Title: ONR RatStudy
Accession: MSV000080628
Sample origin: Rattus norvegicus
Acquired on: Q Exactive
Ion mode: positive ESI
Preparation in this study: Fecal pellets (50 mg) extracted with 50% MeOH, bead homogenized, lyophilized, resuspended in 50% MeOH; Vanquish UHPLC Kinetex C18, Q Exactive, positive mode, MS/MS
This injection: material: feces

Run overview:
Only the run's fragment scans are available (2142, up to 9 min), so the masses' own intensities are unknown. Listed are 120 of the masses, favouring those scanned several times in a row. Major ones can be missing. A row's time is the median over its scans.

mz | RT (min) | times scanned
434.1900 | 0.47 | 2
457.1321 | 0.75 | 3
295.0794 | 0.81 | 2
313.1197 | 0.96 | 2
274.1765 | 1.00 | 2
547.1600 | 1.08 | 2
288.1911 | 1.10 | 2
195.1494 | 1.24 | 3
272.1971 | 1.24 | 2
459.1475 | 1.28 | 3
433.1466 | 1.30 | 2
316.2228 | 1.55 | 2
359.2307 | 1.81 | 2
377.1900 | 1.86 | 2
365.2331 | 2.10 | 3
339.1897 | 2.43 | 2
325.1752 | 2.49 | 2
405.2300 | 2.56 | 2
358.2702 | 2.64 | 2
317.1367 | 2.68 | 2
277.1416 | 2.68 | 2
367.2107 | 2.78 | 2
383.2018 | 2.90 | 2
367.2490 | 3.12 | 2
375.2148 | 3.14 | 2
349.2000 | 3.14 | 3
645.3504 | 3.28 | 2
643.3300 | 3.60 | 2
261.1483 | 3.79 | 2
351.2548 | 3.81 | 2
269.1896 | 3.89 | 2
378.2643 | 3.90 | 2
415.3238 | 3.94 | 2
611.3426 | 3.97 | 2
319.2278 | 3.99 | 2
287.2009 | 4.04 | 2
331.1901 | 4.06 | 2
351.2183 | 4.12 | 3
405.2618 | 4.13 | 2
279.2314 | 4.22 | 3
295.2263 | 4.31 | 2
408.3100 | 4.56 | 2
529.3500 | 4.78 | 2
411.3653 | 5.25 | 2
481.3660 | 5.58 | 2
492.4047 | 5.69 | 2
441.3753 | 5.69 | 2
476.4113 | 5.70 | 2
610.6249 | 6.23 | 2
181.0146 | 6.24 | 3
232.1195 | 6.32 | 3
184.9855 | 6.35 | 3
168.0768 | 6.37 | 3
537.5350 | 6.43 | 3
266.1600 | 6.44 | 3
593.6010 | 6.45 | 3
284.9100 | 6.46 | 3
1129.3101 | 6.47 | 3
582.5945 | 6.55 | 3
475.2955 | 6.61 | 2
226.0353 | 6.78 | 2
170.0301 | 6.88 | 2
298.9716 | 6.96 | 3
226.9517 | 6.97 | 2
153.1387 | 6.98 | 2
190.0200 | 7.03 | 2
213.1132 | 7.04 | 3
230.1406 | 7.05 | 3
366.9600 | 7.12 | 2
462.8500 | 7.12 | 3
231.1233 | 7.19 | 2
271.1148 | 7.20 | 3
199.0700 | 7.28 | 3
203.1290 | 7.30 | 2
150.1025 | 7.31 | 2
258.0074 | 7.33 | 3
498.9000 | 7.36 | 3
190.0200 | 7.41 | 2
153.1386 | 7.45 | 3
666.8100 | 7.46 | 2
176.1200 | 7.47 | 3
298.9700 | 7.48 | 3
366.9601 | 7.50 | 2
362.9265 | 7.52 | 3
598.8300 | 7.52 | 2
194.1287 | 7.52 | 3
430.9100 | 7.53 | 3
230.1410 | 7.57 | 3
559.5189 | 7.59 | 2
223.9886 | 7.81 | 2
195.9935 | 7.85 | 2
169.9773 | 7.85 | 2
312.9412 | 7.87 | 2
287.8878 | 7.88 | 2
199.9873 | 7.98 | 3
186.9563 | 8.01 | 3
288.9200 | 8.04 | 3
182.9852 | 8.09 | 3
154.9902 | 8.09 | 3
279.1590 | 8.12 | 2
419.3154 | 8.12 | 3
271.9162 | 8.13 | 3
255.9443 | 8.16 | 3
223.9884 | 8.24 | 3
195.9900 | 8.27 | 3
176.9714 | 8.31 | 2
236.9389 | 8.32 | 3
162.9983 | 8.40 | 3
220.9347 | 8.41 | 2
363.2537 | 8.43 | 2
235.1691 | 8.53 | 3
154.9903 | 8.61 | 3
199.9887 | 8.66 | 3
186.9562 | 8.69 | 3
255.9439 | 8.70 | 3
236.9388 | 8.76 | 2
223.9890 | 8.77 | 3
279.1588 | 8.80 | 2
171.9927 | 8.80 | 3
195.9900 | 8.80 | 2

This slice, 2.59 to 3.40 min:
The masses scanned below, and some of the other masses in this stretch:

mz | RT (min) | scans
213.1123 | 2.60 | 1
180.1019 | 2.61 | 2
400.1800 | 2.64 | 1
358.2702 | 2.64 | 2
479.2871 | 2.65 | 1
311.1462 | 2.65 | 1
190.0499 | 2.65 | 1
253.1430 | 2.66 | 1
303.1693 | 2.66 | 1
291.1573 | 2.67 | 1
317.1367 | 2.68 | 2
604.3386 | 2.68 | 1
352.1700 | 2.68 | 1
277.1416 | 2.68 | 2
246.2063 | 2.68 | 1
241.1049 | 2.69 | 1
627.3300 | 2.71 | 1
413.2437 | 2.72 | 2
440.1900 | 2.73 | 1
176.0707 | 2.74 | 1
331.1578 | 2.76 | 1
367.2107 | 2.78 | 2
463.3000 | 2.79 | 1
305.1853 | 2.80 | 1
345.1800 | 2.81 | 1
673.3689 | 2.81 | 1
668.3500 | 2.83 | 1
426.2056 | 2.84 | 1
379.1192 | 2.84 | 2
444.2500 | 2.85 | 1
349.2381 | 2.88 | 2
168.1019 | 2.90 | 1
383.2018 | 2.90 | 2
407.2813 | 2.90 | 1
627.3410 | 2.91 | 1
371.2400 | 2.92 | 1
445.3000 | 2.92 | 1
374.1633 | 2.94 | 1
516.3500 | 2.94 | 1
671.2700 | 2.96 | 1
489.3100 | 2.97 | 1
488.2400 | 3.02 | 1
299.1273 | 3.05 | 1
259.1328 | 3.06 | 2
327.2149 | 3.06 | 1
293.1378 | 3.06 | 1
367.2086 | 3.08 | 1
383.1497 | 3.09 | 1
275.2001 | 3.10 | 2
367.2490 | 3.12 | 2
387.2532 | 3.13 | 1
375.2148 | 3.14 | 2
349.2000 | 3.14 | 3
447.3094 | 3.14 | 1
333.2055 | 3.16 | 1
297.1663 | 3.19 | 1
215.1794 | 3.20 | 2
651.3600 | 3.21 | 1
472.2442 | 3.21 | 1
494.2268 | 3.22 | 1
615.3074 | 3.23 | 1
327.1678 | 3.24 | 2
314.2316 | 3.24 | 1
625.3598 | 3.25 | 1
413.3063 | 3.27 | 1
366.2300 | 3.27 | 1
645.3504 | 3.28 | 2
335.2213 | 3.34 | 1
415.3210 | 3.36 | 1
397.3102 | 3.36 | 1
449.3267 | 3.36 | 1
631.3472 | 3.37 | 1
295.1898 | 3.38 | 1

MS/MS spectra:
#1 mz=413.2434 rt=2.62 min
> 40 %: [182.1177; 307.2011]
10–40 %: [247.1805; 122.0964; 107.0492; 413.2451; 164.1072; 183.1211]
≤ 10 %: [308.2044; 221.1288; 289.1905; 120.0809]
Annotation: Tentative composition C24H33N2O4+.
Peak assignments:
107.0492 C7H7O+
120.0809 C8H10N+
122.0964 C8H12N+
164.1072 C10H14NO+
182.1177 C10H16NO2+
221.1288 C12H17N2O2+
247.1805 C15H23N2O+
289.1905 C17H25N2O2+
307.2011 C17H27N2O3+
413.2451 C24H33N2O4+ precursor

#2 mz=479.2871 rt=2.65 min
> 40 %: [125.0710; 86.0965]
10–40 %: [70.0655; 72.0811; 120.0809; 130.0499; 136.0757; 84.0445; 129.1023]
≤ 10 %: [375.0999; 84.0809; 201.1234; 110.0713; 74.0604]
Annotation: Tentative composition C24H39N4O6+. A better scan would help confirm this.
Peak assignments:
70.0655 C4H8N+
72.0811 C4H10N+
74.0604 C3H8NO+
84.0445 C4H6NO+
84.0809 C5H10N+
86.0965 C5H12N+
110.0713 C5H8N3+
120.0809 C8H10N+
125.0710 C6H9N2O+
129.1023 C6H13N2O+
130.0499 C5H8NO3+
136.0757 C8H10NO+
201.1234 C9H17N2O3+

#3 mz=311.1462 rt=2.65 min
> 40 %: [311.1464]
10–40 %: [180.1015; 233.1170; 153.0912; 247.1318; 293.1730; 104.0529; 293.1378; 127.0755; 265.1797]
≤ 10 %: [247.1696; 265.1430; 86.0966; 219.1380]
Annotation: Losses from the precursor: CH2O2 + H2O to 247.1318. Low-mass fragments fit 86.0966 C5H12N+. Possible markers: 86.0966 (leucine or isoleucine immonium). Formula: undetermined. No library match.

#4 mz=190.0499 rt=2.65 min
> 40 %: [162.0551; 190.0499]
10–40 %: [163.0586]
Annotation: Tentatively Kynurenic acid, O=C(O)c1cc(=O)c2ccccc2[nH]1 or a related isomer (C10H7NO3, [M+H]+). Class: Quinolines and derivatives.
Peak assignments:
162.0551 C9H8NO2+ (loss of CO)
190.0499 C10H8NO3+ precursor
Chance of each structure for C10H7NO3 [M+H]+:
Kynurenic acid, O=C(O)c1cc(=O)c2ccccc2[nH]1, p=0.32
8-hydroxy-2-quinolinecarboxylic acid, O=C(O)c1ccc2cccc(O)c2n1, p=0.05
something else, p=0.63

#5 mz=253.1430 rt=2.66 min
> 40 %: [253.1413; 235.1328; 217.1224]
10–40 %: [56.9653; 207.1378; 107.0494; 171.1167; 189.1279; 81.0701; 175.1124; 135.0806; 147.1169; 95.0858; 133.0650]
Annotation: Losses from the precursor: H2O to 235.1328, 2 H2O to 217.1224, CH2O2 to 207.1378, CH2O2 + H2O to 189.1279. Low-mass fragments fit 147.1169 C11H15+, 95.0858 C7H11+, 81.0701 C6H9+. Formula: undetermined. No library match.

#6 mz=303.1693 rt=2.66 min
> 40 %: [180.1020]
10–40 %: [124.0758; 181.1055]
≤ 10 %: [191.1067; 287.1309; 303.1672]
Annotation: Tentative composition C17H23N2O3+.
Peak assignments:
124.0758 C7H10NO+
180.1020 C10H14NO2+
191.1067 C12H15O2+
303.1672 C17H23N2O3+ precursor

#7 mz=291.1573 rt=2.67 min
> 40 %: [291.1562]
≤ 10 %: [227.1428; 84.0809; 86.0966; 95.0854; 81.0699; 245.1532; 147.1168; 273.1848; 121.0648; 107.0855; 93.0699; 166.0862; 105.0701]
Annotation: Losses from the precursor: CH2O2 to 245.1532, CH2O2 + H2O to 227.1428. Low-mass fragments fit 147.1168 C11H15+, 107.0855 C8H11+, 105.0701 C8H9+, 95.0854 C7H11+, 93.0699 C7H9+, 86.0966 C5H12N+, 84.0809 C5H10N+, 81.0699 C6H9+. Possible markers: 86.0966 (leucine or isoleucine immonium), 84.0809 (lysine or pipecolate immonium). Formula: undetermined. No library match.

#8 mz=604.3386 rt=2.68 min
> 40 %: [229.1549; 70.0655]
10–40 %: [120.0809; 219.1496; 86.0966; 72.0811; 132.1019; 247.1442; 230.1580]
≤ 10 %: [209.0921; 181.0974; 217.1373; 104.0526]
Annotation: Likely formula C30H45N5O8 ([M+H]+, ion C30H46N5O8+). Class: Polypeptides.
Peak assignments:
70.0655 C4H8N+
72.0811 C4H10N+
86.0966 C5H12N+
120.0809 C8H10N+
132.1019 C6H14NO2+
181.0974 C9H13N2O2+
209.0921 C10H13N2O3+
219.1496 C13H19N2O+
229.1549 C11H21N2O3+
247.1442 C14H19N2O2+

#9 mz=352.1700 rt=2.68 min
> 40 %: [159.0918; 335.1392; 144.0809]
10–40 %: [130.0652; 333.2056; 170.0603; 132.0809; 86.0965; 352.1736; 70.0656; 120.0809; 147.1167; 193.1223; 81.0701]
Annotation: Low-mass fragments fit 147.1167 C11H15+, 144.0809 C10H10N+, 132.0809 C9H10N+, 130.0652 C9H8N+, 120.0809 C8H10N+, 86.0965 C5H12N+, 81.0701 C6H9+, 70.0656 C4H8N+. Possible markers: 130.0652 (indole methylene), 86.0965 (leucine or isoleucine immonium), 70.0656 (proline immonium). Formula: undetermined. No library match.

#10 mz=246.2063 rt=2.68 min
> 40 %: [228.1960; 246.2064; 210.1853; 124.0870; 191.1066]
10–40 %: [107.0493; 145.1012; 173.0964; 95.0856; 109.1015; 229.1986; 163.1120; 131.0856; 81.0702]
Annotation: Likely formula C13H27NO3 ([M+H]+, ion C13H28NO3+).
Peak assignments:
81.0702 C6H9+
95.0856 C7H11+
107.0493 C7H7O+
109.1015 C8H13+
131.0856 C10H11+
210.1853 C13H24NO+ (loss of 2 H2O)
228.1960 C13H26NO2+ (loss of H2O)
246.2064 C13H28NO3+ precursor

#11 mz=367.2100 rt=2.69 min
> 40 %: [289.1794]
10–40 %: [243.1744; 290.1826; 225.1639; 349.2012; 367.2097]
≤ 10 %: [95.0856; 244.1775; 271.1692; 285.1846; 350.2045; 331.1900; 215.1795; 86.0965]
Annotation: Likely formula C20H30O6 ([M+H]+, ion C20H31O6+).
Peak assignments:
95.0856 C7H11+
215.1795 C16H23+
225.1639 C17H21+
243.1744 C17H23O+
271.1692 C18H23O2+
285.1846 C19H25O2+
289.1794 C18H25O3+ (loss of C2H6O3)
331.1900 C20H27O4+ (loss of 2 H2O)
349.2012 C20H29O5+ (loss of H2O)
367.2097 C20H31O6+ precursor

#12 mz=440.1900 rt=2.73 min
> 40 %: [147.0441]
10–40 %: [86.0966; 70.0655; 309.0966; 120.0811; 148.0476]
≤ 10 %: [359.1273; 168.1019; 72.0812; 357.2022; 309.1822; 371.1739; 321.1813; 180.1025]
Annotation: Low-mass fragments fit 120.0811 C8H10N+, 86.0966 C5H12N+, 72.0812 C4H10N+, 70.0655 C4H8N+. Possible markers: 86.0966 (leucine or isoleucine immonium), 70.0655 (proline immonium). Formula: undetermined. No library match.

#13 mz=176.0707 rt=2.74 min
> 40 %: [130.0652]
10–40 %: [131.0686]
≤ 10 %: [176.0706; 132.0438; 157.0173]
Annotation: Likely formula C10H9NO2 ([M+H]+, ion C10H10NO2+).
Peak assignments:
130.0652 C9H8N+ (loss of CH2O2)
132.0438 C8H6NO+ (loss of C2H4O)
176.0706 C10H10NO2+ precursor
Chance of each structure for C10H9NO2 [M+H]+:
Indole-3-acetic acid, O=C(O)Cc1c[nH]c2ccccc12, p=0.38
1,4-dihydroquinoline-4-carboxylic acid, O=C(O)C1C=CNc2ccccc21, p=0.04
2-(1H-isoindol-1-yl)acetic acid, O=C(O)CC1N=Cc2ccccc21, p=0.04
something else, p=0.54

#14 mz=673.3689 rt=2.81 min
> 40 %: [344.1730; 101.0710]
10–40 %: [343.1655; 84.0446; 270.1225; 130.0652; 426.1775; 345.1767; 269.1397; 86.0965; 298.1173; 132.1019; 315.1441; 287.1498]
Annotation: Likely formula C32H48N8O8 ([M+H]+, ion C32H49N8O8+).
Peak assignments:
84.0446 C4H6NO+
86.0965 C5H12N+
101.0710 C4H9N2O+
130.0652 C9H8N+
132.1019 C6H14NO2+
426.1775 C21H24N5O5+

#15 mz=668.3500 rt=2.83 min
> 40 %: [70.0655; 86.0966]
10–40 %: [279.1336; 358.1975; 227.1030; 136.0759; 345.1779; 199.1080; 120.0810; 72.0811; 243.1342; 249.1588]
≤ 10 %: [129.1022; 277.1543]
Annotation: Low-mass fragments fit 120.0810 C8H10N+, 86.0966 C5H12N+, 72.0811 C4H10N+, 70.0655 C4H8N+. Possible markers: 120.0810 (phenylalanine immonium), 86.0966 (leucine or isoleucine immonium), 70.0655 (proline immonium). Formula: undetermined. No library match.

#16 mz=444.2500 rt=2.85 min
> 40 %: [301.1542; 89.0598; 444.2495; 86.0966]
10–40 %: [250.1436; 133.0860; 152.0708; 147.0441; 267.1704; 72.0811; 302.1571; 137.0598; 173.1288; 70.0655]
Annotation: Composition C24H34N3O5+; not identified further.
Peak assignments:
70.0655 C4H8N+
72.0811 C4H10N+
86.0966 C5H12N+
137.0598 C8H9O2+
147.0441 C9H7O2+
152.0708 C8H10NO2+
173.1288 C8H17N2O2+
250.1436 C14H20NO3+
267.1704 C14H23N2O3+
301.1542 C17H21N2O3+
444.2495 C24H34N3O5+ precursor

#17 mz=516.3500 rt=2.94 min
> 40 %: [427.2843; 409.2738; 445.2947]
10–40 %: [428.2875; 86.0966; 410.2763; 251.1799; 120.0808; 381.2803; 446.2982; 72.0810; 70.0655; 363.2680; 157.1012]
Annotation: Composition C27H50NO8+; not identified further. Class: Steroids and steroid derivatives.
Peak assignments:
157.1012 C12H13+
251.1799 C19H23+
381.2803 C26H37O2+
427.2843 C27H39O4+
445.2947 C27H41O5+

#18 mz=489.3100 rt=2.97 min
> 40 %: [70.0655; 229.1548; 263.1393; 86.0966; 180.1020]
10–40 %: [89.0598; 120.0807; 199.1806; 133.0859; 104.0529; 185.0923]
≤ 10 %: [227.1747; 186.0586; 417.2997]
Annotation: Likely formula C26H40N4O5 ([M+H]+, ion C26H41N4O5+).
Peak assignments:
70.0655 C4H8N+
86.0966 C5H12N+
120.0807 C8H10N+
180.1020 C10H14NO2+
185.0923 C8H13N2O3+
199.1806 C11H23N2O+
227.1747 C12H23N2O2+
229.1548 C11H21N2O3+
263.1393 C14H19N2O3+

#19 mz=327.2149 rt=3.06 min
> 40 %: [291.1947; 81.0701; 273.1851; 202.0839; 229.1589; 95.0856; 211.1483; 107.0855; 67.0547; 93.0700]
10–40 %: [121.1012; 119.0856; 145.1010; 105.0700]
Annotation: Composition C18H31O5+; not identified further.
Peak assignments:
67.0547 C5H7+
81.0701 C6H9+
93.0700 C7H9+
95.0856 C7H11+
105.0700 C8H9+
107.0855 C8H11+
119.0856 C9H11+
121.1012 C9H13+
145.1010 C11H13+
211.1483 C16H19+
229.1589 C16H21O+
273.1851 C18H25O2+ (loss of 3 H2O)
291.1947 C18H27O3+ (loss of 2 H2O)

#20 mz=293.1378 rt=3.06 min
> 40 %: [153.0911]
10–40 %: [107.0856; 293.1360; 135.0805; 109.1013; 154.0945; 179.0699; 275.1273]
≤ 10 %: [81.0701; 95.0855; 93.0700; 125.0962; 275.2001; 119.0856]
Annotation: Likely formula C16H20O5 ([M+H]+, ion C16H21O5+).
Peak assignments:
81.0701 C6H9+
93.0700 C7H9+
95.0855 C7H11+
107.0856 C8H11+
109.1013 C8H13+
119.0856 C9H11+
125.0962 C8H13O+
135.0805 C9H11O+
153.0911 C9H13O2+
179.0699 C10H11O3+
275.1273 C16H19O4+ (loss of H2O)
293.1360 C16H21O5+ precursor

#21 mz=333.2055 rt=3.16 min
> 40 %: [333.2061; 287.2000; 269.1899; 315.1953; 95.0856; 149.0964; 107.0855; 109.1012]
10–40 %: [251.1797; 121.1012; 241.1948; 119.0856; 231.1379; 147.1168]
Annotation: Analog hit: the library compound | CC1(C(=O)O)CCCC2(C)C1CCC13CC(CCC21)C1(CO)OC31 | [M+H-H2O]+ | delta +15.9949 | +O. 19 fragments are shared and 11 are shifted. That gives C20H29O4+. The scaffold is a hypothesis.
Peak assignments:
95.0856 C7H11+
107.0855 C8H11+
109.1012 C8H13+
119.0856 C9H11+
121.1012 C9H13+
147.1168 C11H15+
149.0964 C10H13O+
241.1948 C18H25+ (loss of C2H4O4)
269.1899 C19H25O+ (loss of CH2O2 + H2O)
287.2000 C19H27O2+ (loss of CH2O2)
315.1953 C20H27O3+ (loss of H2O)
333.2061 C20H29O4+ precursor

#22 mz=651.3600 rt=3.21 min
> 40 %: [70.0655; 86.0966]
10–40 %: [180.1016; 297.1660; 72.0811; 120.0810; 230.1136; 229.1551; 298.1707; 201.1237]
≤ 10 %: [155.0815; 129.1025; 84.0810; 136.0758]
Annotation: Low-mass fragments fit 120.0810 C8H10N+, 86.0966 C5H12N+, 84.0810 C5H10N+, 72.0811 C4H10N+, 70.0655 C4H8N+. Possible markers: 120.0810 (phenylalanine immonium), 86.0966 (leucine or isoleucine immonium), 70.0655 (proline immonium). Formula: undetermined. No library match.

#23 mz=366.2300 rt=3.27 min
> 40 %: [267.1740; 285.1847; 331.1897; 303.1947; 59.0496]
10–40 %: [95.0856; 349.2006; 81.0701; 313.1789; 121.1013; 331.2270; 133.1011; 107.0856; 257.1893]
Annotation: Tentative formulas, best first: C20H32NO5+ 0.54. The first would be C20H28O5 as [M+NH4]+. Assuming C20H32NO5+: fragments: 349.2006 C20H29O5+, 331.1897 C20H27O4+, 313.1789 C20H25O3+, 303.1947 C19H27O3+, 285.1847 C19H25O2+, 267.1740 C19H23O+, 257.1893 C18H25O+, 133.1011 C10H13+, 121.1013 C9H13+, 107.0856 C8H11+, 95.0856 C7H11+, 81.0701 C6H9+, 59.0496 C3H7O+. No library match.

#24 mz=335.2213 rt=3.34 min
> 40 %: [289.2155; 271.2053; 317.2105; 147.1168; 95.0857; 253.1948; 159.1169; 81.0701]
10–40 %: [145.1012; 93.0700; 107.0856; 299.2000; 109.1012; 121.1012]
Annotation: Composition C20H31O4+; not identified further.
Peak assignments:
81.0701 C6H9+
93.0700 C7H9+
95.0857 C7H11+
107.0856 C8H11+
109.1012 C8H13+
121.1012 C9H13+
145.1012 C11H13+
147.1168 C11H15+
159.1169 C12H15+
253.1948 C19H25+
271.2053 C19H27O+ (loss of CH2O2 + H2O)
289.2155 C19H29O2+ (loss of CH2O2)
299.2000 C20H27O2+ (loss of 2 H2O)
317.2105 C20H29O3+ (loss of H2O)
Chance of each structure for C20H30O4 [M+H]+:
Agathic acid, C=C1CCC2C(C)(C(=O)O)CCCC2(C)C1CCC(C)=CC(=O)O, p=0.18
CC1(C(=O)O)CCCC2(C)C3CCC4CC3(CCC12)CC4C(=O)O, p=0.11
C=CC1(C)CC(O)C2(CCC3C(C)(C(=O)O)CCCC3(C)C2=O)C1, p=0.07
something else, p=0.64

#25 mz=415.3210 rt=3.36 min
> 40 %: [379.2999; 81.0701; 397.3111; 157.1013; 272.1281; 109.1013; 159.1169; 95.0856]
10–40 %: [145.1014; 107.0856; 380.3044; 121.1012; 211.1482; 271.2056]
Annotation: Composition C27H43O3+; not identified further.
Peak assignments:
81.0701 C6H9+
95.0856 C7H11+
107.0856 C8H11+
109.1013 C8H13+
121.1012 C9H13+
145.1014 C11H13+
157.1013 C12H13+
159.1169 C12H15+
211.1482 C16H19+
271.2056 C19H27O+
379.2999 C27H39O+ (loss of 2 H2O)
397.3111 C27H41O2+ (loss of H2O)

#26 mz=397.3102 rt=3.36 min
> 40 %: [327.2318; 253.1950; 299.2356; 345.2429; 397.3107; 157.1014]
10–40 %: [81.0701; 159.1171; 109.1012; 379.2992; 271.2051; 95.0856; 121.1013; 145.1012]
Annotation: Composition C27H41O2+; not identified further.
Peak assignments:
81.0701 C6H9+
95.0856 C7H11+
109.1012 C8H13+
121.1013 C9H13+
145.1012 C11H13+
157.1014 C12H13+
159.1171 C12H15+
253.1950 C19H25+
271.2051 C19H27O+
299.2356 C21H31O+ (loss of C6H10O)
327.2318 C22H31O2+ (loss of C5H10)
379.2992 C27H39O+ (loss of H2O)
397.3107 C27H41O2+ precursor

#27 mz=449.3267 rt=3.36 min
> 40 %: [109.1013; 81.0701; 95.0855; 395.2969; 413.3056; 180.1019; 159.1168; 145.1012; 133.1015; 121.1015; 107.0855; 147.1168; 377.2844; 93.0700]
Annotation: Precursor ion composition C27H45O5+; no structure assigned.
Peak assignments:
81.0701 C6H9+
93.0700 C7H9+
95.0855 C7H11+
107.0855 C8H11+
109.1013 C8H13+
121.1015 C9H13+
133.1015 C10H13+
145.1012 C11H13+
147.1168 C11H15+
159.1168 C12H15+
377.2844 C27H37O+
395.2969 C27H39O2+ (loss of 3 H2O)
413.3056 C27H41O3+ (loss of 2 H2O)

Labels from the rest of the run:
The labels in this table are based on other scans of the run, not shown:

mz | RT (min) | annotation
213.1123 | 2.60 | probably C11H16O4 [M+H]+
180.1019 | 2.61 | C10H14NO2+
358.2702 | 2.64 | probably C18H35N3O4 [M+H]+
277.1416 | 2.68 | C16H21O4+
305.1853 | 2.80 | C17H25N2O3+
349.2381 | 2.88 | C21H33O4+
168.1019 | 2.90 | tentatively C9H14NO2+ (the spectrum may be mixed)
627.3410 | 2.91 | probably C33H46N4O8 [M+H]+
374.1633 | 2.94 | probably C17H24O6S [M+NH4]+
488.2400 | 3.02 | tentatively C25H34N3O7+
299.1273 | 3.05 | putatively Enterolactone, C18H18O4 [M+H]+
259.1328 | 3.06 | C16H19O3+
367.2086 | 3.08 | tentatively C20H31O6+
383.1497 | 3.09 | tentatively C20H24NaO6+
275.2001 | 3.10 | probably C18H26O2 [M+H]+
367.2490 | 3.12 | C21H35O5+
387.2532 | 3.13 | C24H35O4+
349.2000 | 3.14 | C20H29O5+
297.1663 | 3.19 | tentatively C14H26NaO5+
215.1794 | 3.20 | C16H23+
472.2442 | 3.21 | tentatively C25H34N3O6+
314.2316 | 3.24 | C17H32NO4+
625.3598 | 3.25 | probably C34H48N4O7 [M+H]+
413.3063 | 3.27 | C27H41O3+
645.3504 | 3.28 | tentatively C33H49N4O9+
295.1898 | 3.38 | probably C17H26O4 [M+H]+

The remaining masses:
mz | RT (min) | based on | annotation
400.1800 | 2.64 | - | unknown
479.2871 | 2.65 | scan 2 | tentatively C24H39N4O6+
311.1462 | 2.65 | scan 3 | unknown
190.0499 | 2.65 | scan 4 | tentatively Kynurenic acid or an isomer, C10H7NO3 [M+H]+
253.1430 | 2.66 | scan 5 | unknown
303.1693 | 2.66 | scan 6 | tentatively C17H23N2O3+
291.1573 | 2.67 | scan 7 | unknown
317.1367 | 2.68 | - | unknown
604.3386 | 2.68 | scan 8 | probably C30H45N5O8 [M+H]+
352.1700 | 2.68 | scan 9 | unknown
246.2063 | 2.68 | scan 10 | probably C13H27NO3 [M+H]+
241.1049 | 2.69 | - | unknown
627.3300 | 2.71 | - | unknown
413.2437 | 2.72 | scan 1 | tentatively C24H33N2O4+
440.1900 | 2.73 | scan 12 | unknown
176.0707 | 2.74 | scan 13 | probably C10H9NO2 [M+H]+
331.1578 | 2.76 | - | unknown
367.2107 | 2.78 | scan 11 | probably C20H30O6 [M+H]+
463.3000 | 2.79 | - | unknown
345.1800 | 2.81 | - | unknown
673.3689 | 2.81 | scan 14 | probably C32H48N8O8 [M+H]+
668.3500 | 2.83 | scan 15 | unknown
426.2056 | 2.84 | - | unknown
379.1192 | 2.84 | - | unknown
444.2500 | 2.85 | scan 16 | C24H34N3O5+
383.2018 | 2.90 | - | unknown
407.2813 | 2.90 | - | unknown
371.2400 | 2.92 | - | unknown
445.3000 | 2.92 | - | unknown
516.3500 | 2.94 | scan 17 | C27H50NO8+
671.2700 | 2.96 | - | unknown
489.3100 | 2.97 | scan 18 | probably C26H40N4O5 [M+H]+
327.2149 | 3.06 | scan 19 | C18H31O5+
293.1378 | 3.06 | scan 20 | probably C16H20O5 [M+H]+
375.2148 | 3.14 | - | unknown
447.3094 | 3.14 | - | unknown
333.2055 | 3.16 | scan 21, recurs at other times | C20H29O4+ (perhaps background, or a peak's tail)
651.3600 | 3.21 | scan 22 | unknown
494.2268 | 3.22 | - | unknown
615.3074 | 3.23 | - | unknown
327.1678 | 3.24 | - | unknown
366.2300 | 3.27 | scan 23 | unknown
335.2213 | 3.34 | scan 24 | C20H31O4+
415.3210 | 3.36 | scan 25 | C27H43O3+
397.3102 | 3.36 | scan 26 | C27H41O2+
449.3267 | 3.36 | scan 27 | C27H45O5+
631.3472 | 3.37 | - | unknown